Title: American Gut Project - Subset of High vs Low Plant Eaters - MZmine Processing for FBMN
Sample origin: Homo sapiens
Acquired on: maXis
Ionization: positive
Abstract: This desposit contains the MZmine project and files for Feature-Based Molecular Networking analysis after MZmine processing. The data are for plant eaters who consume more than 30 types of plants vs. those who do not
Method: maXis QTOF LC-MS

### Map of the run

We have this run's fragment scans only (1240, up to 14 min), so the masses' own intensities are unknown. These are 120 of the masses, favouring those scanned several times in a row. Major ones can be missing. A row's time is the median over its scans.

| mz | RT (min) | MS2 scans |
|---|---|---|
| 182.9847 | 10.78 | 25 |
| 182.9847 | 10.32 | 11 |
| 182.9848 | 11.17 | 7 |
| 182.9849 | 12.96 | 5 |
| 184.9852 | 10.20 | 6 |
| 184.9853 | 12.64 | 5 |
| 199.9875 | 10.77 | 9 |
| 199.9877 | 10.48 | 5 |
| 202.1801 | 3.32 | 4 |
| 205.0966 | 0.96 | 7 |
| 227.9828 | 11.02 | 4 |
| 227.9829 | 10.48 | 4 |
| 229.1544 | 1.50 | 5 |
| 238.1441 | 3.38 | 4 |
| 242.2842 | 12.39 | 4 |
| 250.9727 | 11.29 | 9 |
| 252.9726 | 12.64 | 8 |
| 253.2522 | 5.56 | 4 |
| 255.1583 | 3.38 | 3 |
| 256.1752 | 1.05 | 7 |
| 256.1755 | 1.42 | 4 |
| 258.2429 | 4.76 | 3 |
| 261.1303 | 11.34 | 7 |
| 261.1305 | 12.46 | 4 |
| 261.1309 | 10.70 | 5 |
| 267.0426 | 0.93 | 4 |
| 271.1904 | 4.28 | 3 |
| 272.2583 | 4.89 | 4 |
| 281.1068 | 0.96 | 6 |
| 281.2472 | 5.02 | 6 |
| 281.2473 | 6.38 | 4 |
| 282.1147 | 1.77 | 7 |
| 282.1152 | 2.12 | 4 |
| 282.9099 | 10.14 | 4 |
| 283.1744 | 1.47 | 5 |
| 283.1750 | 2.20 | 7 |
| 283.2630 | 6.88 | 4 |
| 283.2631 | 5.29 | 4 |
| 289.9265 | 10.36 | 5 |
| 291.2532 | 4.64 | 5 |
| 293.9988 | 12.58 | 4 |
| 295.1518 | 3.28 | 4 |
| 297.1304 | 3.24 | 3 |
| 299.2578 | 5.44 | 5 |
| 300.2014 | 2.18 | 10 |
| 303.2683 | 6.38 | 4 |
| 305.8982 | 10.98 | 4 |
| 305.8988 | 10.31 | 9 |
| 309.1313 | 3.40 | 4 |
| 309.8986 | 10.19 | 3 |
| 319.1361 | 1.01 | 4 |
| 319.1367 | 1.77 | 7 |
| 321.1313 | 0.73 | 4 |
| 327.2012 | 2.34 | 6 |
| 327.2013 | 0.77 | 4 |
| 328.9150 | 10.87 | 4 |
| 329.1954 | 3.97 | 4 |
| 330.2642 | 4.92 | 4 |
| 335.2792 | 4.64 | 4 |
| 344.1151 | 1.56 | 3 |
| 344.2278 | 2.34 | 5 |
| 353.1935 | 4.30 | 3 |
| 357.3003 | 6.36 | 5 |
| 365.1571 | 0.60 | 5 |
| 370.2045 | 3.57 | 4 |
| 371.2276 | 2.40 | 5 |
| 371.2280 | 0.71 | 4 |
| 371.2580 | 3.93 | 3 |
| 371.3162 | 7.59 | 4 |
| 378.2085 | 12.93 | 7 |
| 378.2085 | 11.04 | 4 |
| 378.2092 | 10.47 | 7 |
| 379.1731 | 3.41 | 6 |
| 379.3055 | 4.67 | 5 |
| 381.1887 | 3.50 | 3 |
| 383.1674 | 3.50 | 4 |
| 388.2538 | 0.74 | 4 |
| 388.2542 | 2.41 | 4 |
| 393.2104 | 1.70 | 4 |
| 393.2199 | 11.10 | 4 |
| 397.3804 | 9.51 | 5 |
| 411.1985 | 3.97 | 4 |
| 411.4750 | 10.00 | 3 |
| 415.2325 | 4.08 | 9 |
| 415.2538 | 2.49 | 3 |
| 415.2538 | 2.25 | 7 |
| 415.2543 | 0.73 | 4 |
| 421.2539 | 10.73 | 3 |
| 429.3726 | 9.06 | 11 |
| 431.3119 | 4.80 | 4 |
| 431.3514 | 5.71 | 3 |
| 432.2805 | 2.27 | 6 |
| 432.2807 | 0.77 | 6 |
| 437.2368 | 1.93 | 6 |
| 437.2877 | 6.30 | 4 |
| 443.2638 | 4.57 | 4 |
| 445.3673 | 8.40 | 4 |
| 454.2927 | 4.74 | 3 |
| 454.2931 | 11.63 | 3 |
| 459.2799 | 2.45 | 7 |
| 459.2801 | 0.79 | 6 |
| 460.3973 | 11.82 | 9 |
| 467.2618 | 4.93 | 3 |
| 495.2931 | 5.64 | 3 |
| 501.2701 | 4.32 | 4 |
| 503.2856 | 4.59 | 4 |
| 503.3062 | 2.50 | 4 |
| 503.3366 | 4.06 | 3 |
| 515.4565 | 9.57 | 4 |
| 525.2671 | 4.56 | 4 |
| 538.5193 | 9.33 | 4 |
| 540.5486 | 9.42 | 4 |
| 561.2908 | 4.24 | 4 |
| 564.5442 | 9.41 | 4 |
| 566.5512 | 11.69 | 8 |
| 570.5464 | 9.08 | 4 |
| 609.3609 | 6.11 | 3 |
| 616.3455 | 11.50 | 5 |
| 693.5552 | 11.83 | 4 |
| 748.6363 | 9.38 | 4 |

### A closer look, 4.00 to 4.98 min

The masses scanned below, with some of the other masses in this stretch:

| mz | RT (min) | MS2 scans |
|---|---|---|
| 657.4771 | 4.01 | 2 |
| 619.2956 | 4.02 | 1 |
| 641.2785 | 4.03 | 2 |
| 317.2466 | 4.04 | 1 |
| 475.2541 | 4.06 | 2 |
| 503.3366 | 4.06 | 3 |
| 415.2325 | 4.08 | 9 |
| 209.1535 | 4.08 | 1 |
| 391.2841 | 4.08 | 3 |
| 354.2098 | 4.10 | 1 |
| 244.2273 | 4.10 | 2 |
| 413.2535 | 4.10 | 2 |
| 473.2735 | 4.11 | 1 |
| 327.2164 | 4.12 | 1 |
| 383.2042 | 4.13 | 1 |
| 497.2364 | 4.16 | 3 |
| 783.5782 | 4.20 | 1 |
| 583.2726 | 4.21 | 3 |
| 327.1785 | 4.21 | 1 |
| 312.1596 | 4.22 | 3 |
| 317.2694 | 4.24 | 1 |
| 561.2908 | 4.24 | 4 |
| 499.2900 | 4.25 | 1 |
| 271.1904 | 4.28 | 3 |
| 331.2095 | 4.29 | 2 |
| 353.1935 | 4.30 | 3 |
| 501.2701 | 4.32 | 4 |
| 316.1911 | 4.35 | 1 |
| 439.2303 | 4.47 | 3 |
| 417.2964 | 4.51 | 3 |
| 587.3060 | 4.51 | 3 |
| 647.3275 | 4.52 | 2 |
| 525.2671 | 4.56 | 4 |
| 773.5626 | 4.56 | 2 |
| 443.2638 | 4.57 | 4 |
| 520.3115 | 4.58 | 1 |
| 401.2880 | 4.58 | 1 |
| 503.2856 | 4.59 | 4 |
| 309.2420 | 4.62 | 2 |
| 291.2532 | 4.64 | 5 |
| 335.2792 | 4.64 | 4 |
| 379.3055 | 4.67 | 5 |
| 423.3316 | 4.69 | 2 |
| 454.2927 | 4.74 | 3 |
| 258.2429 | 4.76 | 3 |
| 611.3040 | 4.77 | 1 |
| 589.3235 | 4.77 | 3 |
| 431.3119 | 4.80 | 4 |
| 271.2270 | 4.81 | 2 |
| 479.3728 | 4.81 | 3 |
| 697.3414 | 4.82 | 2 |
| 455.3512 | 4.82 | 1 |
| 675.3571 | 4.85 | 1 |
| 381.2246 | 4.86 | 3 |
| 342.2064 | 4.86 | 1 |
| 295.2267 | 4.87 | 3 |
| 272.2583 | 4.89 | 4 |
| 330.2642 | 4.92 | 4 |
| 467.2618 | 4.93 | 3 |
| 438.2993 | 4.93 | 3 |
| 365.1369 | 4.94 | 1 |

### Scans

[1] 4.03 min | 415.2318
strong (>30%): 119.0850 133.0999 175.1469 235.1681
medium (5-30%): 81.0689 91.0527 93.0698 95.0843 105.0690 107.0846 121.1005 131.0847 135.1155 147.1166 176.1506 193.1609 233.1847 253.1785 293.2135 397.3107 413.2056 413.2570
Ion C21H35O8+, likely [M+H]+ of C21H34O8; structure open.
Chance of each structure for C21H34O8 [M+H]+:
- CC(=O)OC(C)C=CC1=C(C)CC(OC2OC(CO)C(O)C(O)C2O)CC1(C)C (in silico): 0.11
- none of these: 0.89
Peak assignments:
- 253.1785 C15H25O3+
- 235.1681 C15H23O2+
- 175.1469 C13H19+
- 147.1166 C11H15+
- 135.1155 C10H15+
- 133.0999 C10H13+
- 131.0847 C10H11+
- 121.1005 C9H13+
- 119.0850 C9H11+
- 107.0846 C8H11+
- 105.0690 C8H9+
- 95.0843 C7H11+
- 93.0698 C7H9+
- 91.0527 C7H7+
- 81.0689 C6H9+

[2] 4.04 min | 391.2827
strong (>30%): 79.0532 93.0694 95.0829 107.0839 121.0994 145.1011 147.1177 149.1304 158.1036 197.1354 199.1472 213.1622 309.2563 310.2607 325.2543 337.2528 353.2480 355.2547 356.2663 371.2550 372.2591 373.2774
Small ions: 93.0694 C7H9+. Formula: undetermined. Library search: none.

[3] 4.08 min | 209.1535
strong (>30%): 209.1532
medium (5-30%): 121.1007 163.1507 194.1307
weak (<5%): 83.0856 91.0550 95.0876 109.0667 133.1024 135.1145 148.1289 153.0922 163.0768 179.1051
The ion is C13H21O2+.

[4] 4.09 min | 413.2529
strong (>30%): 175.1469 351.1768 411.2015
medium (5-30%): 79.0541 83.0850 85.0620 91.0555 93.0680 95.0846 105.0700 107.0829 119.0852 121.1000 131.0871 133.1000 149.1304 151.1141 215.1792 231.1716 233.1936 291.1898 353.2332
The ion is C22H37O7+. A better scan would help confirm this.

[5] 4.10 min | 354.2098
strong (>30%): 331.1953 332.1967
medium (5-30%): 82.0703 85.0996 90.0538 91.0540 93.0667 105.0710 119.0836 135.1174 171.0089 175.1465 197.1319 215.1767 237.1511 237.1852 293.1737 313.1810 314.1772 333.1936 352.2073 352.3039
Small ions: 91.0540 C7H7+. Formula: undetermined. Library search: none.

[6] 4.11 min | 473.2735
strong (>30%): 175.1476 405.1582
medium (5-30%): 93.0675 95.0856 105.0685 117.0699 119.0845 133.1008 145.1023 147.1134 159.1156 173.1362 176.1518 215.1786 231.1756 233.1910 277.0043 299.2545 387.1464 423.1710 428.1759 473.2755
Ion C24H41O9+, likely [M+H]+ of C24H40O9; structure open. This ion alone may not settle the call.
Peak assignments:
- 473.2755 C24H41O9+ (precursor)
- 215.1786 C16H23+
- 175.1476 C13H19+
- 159.1156 C12H15+
- 133.1008 C10H13+
- 119.0845 C9H11+
- 117.0699 C9H9+
- 105.0685 C8H9+
- 95.0856 C7H11+

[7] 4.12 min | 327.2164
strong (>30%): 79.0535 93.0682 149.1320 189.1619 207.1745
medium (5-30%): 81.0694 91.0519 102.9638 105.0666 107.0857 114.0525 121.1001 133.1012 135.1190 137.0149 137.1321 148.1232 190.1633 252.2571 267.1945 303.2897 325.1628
Ion C18H31O5+, likely [M+H]+ of C18H30O5; structure open.
Peak assignments:
- 267.1945 C16H27O3+
- 189.1619 C14H21+
- 149.1320 C11H17+
- 137.1321 C10H17+
- 133.1012 C10H13+
- 121.1001 C9H13+
- 107.0857 C8H11+
- 81.0694 C6H9+
- 79.0535 C6H7+

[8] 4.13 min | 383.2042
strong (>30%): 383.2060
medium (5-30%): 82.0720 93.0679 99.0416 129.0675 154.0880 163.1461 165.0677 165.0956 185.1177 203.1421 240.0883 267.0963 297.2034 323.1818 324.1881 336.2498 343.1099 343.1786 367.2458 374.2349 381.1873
Mass differences fit C2H4O2 to 323.1818, C3H2O3 to 297.2034. Formula: undetermined. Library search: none.

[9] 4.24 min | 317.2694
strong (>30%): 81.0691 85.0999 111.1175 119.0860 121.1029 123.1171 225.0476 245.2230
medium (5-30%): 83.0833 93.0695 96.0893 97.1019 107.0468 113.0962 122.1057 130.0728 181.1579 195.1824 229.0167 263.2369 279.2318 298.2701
Mass differences fit 3 H2O to 263.2369. Small ions: 93.0695 C7H9+, 81.0691 C6H9+. Formula: undetermined. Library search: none.

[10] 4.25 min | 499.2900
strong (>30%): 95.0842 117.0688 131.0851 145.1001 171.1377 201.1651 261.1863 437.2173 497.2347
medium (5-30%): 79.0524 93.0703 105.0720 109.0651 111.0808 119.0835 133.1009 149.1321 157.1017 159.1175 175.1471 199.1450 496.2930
Ion formula probably C26H43O9+.

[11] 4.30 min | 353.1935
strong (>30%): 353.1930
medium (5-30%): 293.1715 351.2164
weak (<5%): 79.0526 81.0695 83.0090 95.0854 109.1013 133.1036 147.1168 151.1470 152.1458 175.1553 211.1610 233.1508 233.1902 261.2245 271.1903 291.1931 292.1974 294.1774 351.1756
Ion C17H30NaO6+, likely [M+Na]+ of C17H30O6; structure open.
Chance of each structure for C17H30O6 [M+Na]+:
- (3,7-diacetyloxy-2,8-dimethylnonan-5-yl) acetate, CC(=O)OC(CC(OC(C)=O)C(C)C)CC(OC(C)=O)C(C)C: 0.11
- 2,2-bis(acetyloxymethyl)nonyl acetate, CCCCCCCC(COC(C)=O)(COC(C)=O)COC(C)=O: 0.11
- none of these: 0.78
Peak assignments:
- 353.1930 C17H30NaO6+ (precursor)
- 293.1715 C15H26NaO4+
- 233.1508 C13H22NaO2+
- 151.1470 C11H19+
- 109.1013 C8H13+
- 95.0854 C7H11+
- 81.0695 C6H9+

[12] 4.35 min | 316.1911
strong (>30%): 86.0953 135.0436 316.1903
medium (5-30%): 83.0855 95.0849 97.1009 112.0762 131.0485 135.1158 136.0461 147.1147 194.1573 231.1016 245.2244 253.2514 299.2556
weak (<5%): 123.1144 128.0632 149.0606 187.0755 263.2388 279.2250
Small ions: 135.1158 C10H15+, 97.1009 C7H13+, 95.0849 C7H11+, 83.0855 C6H11+. Formula: undetermined. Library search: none.

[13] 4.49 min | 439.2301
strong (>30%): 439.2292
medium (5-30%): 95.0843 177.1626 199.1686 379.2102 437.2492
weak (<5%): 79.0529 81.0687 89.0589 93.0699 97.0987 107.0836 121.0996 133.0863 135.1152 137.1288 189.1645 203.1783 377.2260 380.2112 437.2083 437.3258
Ion C21H36NaO8+, likely [M+Na]+ of C21H36O8; structure open. Class: Carboxylic acids and derivatives.
Peak assignments:
- 439.2292 C21H36NaO8+ (precursor)
- 379.2102 C21H31O6+
- 203.1783 C15H23+
- 199.1686 C12H23O2+
- 177.1626 C13H21+
- 135.1152 C10H15+
- 121.0996 C9H13+
- 95.0843 C7H11+
- 93.0699 C7H9+
- 89.0589 C4H9O2+
- 81.0687 C6H9+
- 79.0529 C6H7+

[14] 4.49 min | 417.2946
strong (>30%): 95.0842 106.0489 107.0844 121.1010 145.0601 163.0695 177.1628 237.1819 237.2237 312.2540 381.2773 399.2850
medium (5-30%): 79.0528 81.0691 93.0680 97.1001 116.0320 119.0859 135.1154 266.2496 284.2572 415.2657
Ion C21H41N2O6+, likely [M+H]+ of C21H40N2O6; structure open. Class: Carboxylic acids and derivatives.
Chance of each structure for C21H40N2O6 [M+H]+:
- CCCCCCCCCCCCCC(O)CC(=O)NCC(=O)NC(CO)C(=O)O (in silico): 0.11
- CC(C)CCCCCCCCCCC(O)CC(=O)NCC(=O)NC(CO)C(=O)O (in silico): 0.05
- none of these: 0.84
Peak assignments:
- 284.2572 C17H34NO2+
- 177.1628 C13H21+
- 163.0695 C5H11N2O4+
- 145.0601 C5H9N2O3+
- 135.1154 C10H15+
- 121.1010 C9H13+
- 107.0844 C8H11+
- 106.0489 C3H8NO3+
- 97.1001 C7H13+
- 95.0842 C7H11+
- 81.0691 C6H9+
- 79.0528 C6H7+

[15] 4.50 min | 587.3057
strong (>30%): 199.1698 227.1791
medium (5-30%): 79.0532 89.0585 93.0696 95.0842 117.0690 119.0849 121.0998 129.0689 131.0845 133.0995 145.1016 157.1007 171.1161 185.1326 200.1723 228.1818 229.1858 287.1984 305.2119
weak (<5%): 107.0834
Small ions: 171.1161 C13H15+, 157.1007 C12H13+, 131.0845 C10H11+, 129.0689 C10H9+, 119.0849 C9H11+, 117.0690 C9H9+, 93.0696 C7H9+. Formula: undetermined. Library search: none.

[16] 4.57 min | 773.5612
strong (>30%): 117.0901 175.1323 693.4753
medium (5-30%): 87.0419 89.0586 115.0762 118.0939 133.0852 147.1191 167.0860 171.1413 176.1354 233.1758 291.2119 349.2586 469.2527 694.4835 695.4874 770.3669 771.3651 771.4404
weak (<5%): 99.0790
Small ions: 133.0852 C6H13O3+, 117.0901 C6H13O2+. Formula: undetermined. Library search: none.

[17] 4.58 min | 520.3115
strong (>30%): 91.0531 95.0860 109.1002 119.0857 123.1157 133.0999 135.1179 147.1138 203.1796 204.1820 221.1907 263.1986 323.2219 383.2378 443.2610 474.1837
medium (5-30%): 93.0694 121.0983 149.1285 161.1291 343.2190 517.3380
The ion is C25H46NO10+. A better scan would help confirm this.

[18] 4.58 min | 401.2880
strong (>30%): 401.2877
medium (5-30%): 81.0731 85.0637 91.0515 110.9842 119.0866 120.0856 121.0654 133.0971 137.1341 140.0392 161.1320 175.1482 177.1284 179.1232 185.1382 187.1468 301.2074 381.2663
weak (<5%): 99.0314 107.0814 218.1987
Small ions: 161.1320 C12H17+, 107.0814 C3H11N2O2+. Formula: undetermined. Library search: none.

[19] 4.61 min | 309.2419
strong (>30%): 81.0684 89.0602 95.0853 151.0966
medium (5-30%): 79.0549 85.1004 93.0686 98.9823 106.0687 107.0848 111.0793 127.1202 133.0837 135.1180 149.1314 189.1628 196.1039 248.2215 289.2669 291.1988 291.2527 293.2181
The ion is C19H33O3+. A better scan would help confirm this.

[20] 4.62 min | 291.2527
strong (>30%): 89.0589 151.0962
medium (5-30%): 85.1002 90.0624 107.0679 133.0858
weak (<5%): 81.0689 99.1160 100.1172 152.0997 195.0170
Ion C16H35O4+, likely [M+H]+ of C16H34O4; structure open. Class: Organooxygen compounds.
Peak assignments:
- 151.0962 C6H15O4+
- 85.1002 C6H13+

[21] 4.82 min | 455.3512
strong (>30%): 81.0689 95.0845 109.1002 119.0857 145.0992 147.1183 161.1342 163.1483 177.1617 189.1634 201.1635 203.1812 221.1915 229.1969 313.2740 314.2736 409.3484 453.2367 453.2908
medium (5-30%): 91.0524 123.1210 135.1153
Ion C30H47O3+, likely [M+H]+ of C30H46O3; structure open.

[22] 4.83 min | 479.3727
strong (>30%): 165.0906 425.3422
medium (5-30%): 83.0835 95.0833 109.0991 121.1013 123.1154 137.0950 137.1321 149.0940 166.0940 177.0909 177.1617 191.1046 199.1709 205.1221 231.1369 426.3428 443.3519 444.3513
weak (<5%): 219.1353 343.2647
Small ions: 137.1321 C10H17+, 137.0950 C9H13O+. Formula: undetermined. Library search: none.

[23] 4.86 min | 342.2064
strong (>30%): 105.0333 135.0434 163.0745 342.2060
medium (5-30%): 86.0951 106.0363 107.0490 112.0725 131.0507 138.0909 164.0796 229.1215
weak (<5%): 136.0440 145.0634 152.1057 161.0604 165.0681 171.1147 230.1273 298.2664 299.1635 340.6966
The ion is C21H28NO3+. Class: Benzodioxoles.
Peak assignments:
- 342.2060 C21H28NO3+ (precursor)
- 229.1215 C15H17O2+
- 165.0681 C13H9+
- 163.0745 C10H11O2+
- 152.1057 C9H14NO+
- 145.0634 C10H9O+
- 138.0909 C8H12NO+
- 135.0434 C8H7O2+
- 107.0490 C7H7O+
- 105.0333 C7H5O+
- 86.0951 C5H12N+

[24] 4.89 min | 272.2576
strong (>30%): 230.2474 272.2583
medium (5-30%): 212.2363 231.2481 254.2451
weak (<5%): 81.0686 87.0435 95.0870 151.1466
Ion C16H34NO2+, likely [M+H]+ of C16H33NO2; structure open. A better scan would help confirm this.
Chance of each structure for C16H33NO2 [M+H]+:
- N-dodecyl-N-(2-hydroxyethyl)acetamide, CCCCCCCCCCCCN(CCO)C(C)=O: 0.18
- none of these: 0.82
Peak assignments:
- 272.2583 C16H34NO2+ (precursor)
- 230.2474 C14H32NO+
- 212.2363 C14H30N+
- 87.0435 C4H7O2+

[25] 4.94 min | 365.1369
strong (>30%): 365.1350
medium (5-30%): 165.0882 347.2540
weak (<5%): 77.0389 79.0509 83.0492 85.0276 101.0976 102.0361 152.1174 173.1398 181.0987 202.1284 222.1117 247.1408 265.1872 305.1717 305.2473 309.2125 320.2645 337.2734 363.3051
Small ions: 152.1174 C8H14N3+, 85.0276 C4H5O2+. Formula: undetermined. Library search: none.

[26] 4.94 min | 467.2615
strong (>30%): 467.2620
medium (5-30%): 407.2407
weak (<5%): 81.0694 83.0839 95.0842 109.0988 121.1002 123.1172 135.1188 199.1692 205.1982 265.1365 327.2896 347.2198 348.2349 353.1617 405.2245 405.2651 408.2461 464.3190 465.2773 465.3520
Small ions: 121.1002 C9H13+, 81.0694 C6H9+. Formula: undetermined. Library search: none.

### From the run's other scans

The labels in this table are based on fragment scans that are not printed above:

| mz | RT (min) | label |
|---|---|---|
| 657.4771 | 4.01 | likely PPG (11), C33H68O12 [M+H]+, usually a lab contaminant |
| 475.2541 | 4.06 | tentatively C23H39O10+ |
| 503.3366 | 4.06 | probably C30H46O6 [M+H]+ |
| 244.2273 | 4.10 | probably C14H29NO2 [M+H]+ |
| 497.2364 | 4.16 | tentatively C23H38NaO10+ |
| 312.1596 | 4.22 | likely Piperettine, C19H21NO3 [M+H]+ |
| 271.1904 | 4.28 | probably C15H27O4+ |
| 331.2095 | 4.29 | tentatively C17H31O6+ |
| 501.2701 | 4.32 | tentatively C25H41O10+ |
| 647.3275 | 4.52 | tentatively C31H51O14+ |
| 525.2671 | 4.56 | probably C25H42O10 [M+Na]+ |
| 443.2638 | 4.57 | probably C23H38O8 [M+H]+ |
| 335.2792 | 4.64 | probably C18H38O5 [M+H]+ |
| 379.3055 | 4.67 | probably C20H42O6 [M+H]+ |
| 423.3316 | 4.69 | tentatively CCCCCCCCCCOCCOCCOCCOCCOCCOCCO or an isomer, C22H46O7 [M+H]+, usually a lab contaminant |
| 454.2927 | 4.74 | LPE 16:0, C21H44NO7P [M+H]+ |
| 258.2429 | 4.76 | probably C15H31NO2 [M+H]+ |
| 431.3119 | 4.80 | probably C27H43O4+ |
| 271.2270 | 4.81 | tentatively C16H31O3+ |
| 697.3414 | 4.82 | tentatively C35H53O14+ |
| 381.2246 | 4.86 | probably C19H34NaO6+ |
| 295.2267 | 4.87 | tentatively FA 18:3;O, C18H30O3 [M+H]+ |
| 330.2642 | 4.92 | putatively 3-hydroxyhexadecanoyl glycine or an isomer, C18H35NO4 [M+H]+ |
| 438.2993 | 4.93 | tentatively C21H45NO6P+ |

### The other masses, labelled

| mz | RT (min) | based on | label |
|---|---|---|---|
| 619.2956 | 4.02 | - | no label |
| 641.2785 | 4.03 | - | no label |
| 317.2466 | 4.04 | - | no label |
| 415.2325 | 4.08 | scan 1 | probably C21H34O8 [M+H]+ |
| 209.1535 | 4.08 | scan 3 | probably C13H21O2+ |
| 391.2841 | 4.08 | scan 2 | no label |
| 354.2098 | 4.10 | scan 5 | no label |
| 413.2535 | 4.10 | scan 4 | probably C22H37O7+ |
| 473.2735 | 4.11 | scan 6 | probably C24H40O9 [M+H]+ |
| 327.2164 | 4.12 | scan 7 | probably C18H30O5 [M+H]+ |
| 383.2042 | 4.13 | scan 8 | no label |
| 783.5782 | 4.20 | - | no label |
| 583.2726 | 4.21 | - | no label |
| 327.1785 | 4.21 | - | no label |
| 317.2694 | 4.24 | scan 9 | no label |
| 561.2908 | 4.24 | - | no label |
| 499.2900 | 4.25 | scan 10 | tentatively C26H43O9+ |
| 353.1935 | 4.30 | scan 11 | probably C17H30O6 [M+Na]+ |
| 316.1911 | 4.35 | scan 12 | no label |
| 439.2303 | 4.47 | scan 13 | probably C21H36O8 [M+Na]+ |
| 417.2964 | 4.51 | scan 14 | probably C21H40N2O6 [M+H]+ |
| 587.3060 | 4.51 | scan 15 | no label |
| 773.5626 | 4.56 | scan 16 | no label |
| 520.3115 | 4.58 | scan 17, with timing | probably [M+NH4]+ of the molecule that gives 525.2671 (C25H42O10) |
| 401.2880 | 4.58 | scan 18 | no label |
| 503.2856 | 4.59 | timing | probably [M+H]+ of the molecule that gives 525.2671 (C25H42O10) |
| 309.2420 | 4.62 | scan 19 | probably C19H33O3+ |
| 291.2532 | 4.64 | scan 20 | probably C16H34O4 [M+H]+ |
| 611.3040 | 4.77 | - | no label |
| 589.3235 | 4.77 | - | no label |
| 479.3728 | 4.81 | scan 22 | no label |
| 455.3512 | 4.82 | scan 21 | probably C30H46O3 [M+H]+ |
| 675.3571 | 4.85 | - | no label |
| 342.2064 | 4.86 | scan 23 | C21H28NO3+ |
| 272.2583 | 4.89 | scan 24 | probably C16H33NO2 [M+H]+ |
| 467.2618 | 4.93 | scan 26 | no label |
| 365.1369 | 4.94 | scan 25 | no label |

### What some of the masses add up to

- At 4.56 min, 3 masses probably come from one molecule, C25H42O10: 525.2671 [M+Na]+, 503.2856 [M+H]+ and 520.3115 [M+NH4]+.